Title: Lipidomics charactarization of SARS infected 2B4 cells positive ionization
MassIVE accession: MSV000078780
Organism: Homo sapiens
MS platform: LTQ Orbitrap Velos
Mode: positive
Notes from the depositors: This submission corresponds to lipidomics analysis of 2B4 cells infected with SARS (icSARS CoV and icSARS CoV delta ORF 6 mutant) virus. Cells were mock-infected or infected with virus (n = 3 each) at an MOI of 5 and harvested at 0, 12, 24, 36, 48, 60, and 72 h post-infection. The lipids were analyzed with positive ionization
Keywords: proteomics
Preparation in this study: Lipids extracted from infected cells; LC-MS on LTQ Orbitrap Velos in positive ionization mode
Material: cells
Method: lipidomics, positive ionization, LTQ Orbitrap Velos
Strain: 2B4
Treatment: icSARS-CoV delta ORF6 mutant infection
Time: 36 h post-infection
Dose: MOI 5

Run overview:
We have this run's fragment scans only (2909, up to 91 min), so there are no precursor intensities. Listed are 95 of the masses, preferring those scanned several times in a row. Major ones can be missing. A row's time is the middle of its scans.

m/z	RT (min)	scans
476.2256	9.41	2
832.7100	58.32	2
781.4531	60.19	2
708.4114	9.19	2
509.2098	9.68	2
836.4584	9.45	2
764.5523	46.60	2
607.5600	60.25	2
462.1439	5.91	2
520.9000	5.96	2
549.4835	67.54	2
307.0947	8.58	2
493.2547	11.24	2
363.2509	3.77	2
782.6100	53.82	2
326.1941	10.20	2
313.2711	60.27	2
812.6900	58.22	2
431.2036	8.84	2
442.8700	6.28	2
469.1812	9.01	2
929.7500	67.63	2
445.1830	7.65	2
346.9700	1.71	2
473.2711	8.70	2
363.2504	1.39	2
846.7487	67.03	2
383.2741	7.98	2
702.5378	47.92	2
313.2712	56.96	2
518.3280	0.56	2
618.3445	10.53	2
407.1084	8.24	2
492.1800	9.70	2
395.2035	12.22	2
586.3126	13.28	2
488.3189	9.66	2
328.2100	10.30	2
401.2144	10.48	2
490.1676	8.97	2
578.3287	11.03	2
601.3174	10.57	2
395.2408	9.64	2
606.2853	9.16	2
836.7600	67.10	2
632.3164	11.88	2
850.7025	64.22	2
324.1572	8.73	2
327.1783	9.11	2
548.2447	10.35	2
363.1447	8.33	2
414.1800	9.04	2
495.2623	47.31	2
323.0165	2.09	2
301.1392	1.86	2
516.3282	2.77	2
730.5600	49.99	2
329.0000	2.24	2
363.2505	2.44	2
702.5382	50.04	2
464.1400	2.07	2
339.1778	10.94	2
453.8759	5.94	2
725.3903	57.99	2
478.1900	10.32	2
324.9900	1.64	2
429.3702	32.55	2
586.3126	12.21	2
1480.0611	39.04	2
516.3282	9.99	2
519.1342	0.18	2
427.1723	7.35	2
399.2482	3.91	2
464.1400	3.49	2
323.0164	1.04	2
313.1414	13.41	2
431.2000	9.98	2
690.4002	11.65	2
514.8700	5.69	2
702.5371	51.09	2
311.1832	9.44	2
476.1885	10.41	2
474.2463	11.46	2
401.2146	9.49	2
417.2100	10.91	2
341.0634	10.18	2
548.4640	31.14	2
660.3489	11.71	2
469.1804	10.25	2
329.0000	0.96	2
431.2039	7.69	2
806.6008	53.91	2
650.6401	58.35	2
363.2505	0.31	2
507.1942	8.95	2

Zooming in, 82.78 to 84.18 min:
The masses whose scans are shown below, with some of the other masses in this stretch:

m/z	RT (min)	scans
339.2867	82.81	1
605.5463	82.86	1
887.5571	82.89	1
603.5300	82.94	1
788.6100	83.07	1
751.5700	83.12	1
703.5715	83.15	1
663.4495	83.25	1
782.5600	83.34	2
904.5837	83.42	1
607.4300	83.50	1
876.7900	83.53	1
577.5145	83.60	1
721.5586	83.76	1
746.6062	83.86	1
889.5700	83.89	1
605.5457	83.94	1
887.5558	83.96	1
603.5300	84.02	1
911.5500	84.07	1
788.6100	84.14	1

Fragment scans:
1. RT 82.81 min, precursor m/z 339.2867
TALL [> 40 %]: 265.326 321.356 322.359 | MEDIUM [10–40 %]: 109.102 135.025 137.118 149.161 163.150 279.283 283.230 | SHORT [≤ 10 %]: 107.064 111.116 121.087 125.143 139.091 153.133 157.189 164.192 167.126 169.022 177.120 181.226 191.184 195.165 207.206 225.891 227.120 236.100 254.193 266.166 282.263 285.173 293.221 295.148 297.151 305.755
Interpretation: The ion is C21H39O3+. A better scan would help confirm this. Some main peaks are unassigned, so the spectrum may be mixed.

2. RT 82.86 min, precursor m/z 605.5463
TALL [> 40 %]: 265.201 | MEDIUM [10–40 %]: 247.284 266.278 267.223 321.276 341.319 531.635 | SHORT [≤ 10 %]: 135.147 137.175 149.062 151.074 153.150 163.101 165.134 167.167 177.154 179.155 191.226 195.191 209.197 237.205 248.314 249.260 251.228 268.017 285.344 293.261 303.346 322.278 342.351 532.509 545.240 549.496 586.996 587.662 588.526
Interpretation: Ion formula probably C39H73O4+. A better scan would help confirm this.

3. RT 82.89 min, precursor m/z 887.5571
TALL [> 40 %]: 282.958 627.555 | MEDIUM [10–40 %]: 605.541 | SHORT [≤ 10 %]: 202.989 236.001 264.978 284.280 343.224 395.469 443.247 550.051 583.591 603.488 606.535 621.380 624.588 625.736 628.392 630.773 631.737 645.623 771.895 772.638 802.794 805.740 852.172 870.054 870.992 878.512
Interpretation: Likely the lipid PI 38:4 (C47H83O13P, [M+H]+). A better scan would help confirm this. Confidence 0.72.

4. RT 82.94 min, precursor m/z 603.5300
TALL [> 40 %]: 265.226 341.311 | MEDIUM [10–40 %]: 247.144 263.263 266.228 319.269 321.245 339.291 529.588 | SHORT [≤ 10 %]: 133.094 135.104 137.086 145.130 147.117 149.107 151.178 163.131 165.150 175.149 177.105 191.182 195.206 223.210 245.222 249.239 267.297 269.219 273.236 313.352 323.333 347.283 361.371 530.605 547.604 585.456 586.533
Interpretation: Ion formula probably C39H71O4+. A better scan would help confirm this.

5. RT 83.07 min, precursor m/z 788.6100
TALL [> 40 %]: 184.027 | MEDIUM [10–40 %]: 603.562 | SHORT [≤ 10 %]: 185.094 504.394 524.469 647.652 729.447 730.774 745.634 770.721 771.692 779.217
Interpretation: Ion formula probably C44H87NO8P+. A better scan would help confirm this. Confidence 0.52.

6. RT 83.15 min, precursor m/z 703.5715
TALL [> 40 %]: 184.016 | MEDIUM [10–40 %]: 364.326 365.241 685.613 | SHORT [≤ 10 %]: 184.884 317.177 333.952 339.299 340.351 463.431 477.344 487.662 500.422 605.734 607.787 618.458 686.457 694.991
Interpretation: Tentative formulas, best first: C39H80N2O6P+, score 0.16. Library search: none.

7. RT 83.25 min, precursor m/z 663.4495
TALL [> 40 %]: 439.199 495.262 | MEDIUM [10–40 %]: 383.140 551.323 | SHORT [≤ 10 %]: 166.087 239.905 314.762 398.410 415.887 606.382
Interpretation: Likely Tris(2,4-di-tert-butylphenyl)phosphate, CC(C)(C)c1ccc(OP(=O)(Oc2ccc(C(C)(C)C)cc2C(C)(C)C)Oc2ccc(C(C)(C)C)cc2C(C)(C)C)c(C(C)(C)C)c1 or a close isomer (C42H63O4P, [M+H]+). Confidence 0.82. Likely class: Organic phosphoric acids and derivatives.
Structure candidates for C42H63O4P [M+H]+, most likely first: Tris(2,4-di-tert-butylphenyl)phosphate, CC(C)(C)c1ccc(OP(=O)(Oc2ccc(C(C)(C)C)cc2C(C)(C)C)Oc2ccc(C(C)(C)C)cc2C(C)(C)C)c(C(C)(C)C)c1 43%; tris(3,5-ditert-butylphenyl) phosphate, CC(C)(C)c1cc(OP(=O)(Oc2cc(C(C)(C)C)cc(C(C)(C)C)c2)Oc2cc(C(C)(C)C)cc(C(C)(C)C)c2)cc(C(C)(C)C)c1 3%; not listed 54%

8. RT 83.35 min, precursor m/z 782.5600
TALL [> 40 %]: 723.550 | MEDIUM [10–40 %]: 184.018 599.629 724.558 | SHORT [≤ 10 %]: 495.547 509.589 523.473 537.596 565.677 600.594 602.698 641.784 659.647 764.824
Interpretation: A weak lead: PC 34:1, C42H82NO8P, [M+Na]+. A better scan would help confirm this. Confidence 0.52.

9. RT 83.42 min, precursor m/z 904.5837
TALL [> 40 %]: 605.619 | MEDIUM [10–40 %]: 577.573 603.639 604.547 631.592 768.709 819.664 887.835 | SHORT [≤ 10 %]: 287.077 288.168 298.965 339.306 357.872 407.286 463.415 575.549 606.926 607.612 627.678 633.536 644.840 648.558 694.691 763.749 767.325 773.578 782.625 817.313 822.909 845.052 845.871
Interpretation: Peaks explained: 605.619 C41H81O2+, 604.547 C35H74NO6+, 603.639 C42H83O+, 577.573 C42H73+. A weak lead: PI 38:4, C47H83O13P, [M+NH4]+. Confidence 0.58.

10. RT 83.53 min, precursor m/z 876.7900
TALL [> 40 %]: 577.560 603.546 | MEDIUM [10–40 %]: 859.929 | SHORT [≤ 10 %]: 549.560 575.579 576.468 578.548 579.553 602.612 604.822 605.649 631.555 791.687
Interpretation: Ion formula probably C55H106NO6+. A better scan would help confirm this.

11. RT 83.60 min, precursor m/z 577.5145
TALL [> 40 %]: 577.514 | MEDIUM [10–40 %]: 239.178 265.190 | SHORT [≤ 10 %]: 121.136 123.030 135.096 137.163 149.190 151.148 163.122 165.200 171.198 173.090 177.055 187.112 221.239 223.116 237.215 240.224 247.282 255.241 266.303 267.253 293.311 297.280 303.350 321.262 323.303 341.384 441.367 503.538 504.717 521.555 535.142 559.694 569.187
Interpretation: Ion formula probably C37H69O4+. A better scan would help confirm this.

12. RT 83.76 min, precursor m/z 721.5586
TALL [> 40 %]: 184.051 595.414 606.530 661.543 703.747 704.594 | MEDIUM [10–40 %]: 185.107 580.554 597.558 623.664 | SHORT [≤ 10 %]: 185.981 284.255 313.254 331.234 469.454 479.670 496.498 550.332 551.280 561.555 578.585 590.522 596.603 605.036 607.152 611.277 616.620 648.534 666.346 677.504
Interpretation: Mass differences fit C2H4O2 to 661.543. A weak lead: SM 37:4;O2, C42H79N2O6P, [M+H-H2O]+. A better scan would help confirm this. Confidence 0.64.

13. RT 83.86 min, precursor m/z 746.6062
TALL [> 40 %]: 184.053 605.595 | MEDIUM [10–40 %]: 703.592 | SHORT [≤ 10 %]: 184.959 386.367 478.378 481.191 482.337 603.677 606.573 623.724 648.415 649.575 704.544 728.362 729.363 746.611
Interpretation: Tentative formulas, best first: C49H80NO4+, score 0.27; C42H85NO7P+, score 0.18. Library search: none.

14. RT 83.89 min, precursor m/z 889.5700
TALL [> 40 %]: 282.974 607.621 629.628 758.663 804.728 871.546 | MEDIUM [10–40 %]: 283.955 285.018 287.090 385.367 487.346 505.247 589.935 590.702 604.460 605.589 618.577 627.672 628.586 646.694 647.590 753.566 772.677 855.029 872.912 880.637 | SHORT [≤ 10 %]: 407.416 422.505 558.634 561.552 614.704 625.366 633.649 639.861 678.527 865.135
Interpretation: Ion formula probably C47H84O13P+. What was isolated is the M+2 isotope of that ion.

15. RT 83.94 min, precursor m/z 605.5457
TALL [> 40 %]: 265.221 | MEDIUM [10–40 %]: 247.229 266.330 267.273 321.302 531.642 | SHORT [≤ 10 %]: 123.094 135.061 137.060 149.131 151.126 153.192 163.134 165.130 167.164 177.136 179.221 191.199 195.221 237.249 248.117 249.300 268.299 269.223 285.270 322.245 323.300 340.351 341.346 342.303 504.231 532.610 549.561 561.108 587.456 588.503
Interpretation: Ion formula probably C39H73O4+. A better scan would help confirm this.

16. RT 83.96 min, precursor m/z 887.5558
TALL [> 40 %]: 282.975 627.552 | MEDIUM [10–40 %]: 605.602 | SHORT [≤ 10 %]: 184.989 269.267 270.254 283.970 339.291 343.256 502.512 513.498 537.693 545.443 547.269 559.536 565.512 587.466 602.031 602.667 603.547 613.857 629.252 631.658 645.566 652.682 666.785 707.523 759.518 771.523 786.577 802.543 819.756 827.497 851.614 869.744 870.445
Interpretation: A weak lead: PI 38:4, C47H83O13P, [M+H]+. A better scan would help confirm this. Confidence 0.68.

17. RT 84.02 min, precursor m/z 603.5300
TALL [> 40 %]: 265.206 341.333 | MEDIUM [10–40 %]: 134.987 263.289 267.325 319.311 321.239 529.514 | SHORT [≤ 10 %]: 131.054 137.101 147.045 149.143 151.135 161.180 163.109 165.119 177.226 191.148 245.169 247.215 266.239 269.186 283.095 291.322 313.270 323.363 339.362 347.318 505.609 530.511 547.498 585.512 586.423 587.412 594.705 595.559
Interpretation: Ion formula probably C39H71O4+. A better scan would help confirm this.

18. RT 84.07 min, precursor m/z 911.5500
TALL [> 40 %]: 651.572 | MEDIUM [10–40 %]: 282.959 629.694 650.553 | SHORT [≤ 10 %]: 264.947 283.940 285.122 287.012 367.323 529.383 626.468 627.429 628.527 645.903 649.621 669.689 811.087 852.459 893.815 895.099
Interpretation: Likely the lipid PI 38:3 (C47H85O13P, [M+Na]+). A better scan would help confirm this. Confidence 0.86.

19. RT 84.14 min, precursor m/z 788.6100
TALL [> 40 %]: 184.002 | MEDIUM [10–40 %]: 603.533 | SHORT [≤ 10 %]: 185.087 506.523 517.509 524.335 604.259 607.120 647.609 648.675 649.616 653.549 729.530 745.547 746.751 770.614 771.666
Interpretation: Ion formula probably C44H87NO8P+. A better scan would help confirm this.

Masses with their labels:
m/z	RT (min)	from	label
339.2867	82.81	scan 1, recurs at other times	probably C21H39O3+ (the spectrum may be mixed) (perhaps background, or a peak's tail)
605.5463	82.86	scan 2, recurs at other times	tentatively C39H73O4+ (perhaps background, or a peak's tail)
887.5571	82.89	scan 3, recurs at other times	likely PI 38:4, C47H83O13P [M+H]+ (perhaps background, or a peak's tail)
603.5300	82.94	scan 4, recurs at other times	tentatively C39H71O4+ (perhaps background, or a peak's tail)
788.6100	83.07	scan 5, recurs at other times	tentatively C44H87NO8P+ (perhaps background, or a peak's tail)
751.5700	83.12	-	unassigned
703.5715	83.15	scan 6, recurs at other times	unassigned (perhaps background, or a peak's tail)
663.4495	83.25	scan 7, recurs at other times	likely Tris(2,4-di-tert-butylphenyl)phosphate or an isomer, C42H63O4P [M+H]+, usually a lab contaminant (perhaps background, or a peak's tail)
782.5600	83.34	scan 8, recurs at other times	tentatively PC 34:1, C42H82NO8P [M+Na]+ (perhaps background, or a peak's tail)
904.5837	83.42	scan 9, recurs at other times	tentatively PI 38:4, C47H83O13P [M+NH4]+ (perhaps background, or a peak's tail)
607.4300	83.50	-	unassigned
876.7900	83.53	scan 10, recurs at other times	tentatively C55H106NO6+ (perhaps background, or a peak's tail)
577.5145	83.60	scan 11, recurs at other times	tentatively C37H69O4+ (perhaps background, or a peak's tail)
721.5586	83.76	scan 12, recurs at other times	tentatively SM 37:4;O2, C42H79N2O6P [M+H-H2O]+ (perhaps background, or a peak's tail)
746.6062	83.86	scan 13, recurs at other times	unassigned (perhaps background, or a peak's tail)
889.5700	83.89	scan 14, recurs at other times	perhaps an isotope peak of C47H84O13P+ (perhaps background, or a peak's tail)
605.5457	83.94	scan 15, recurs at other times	tentatively C39H73O4+ (perhaps background, or a peak's tail)
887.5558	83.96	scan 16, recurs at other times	tentatively PI 38:4, C47H83O13P [M+H]+ (perhaps background, or a peak's tail)
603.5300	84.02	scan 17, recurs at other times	tentatively C39H71O4+ (perhaps background, or a peak's tail)
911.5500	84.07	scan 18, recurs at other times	likely PI 38:3, C47H85O13P [M+Na]+ (perhaps background, or a peak's tail)
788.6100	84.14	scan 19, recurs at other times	tentatively C44H87NO8P+ (perhaps background, or a peak's tail)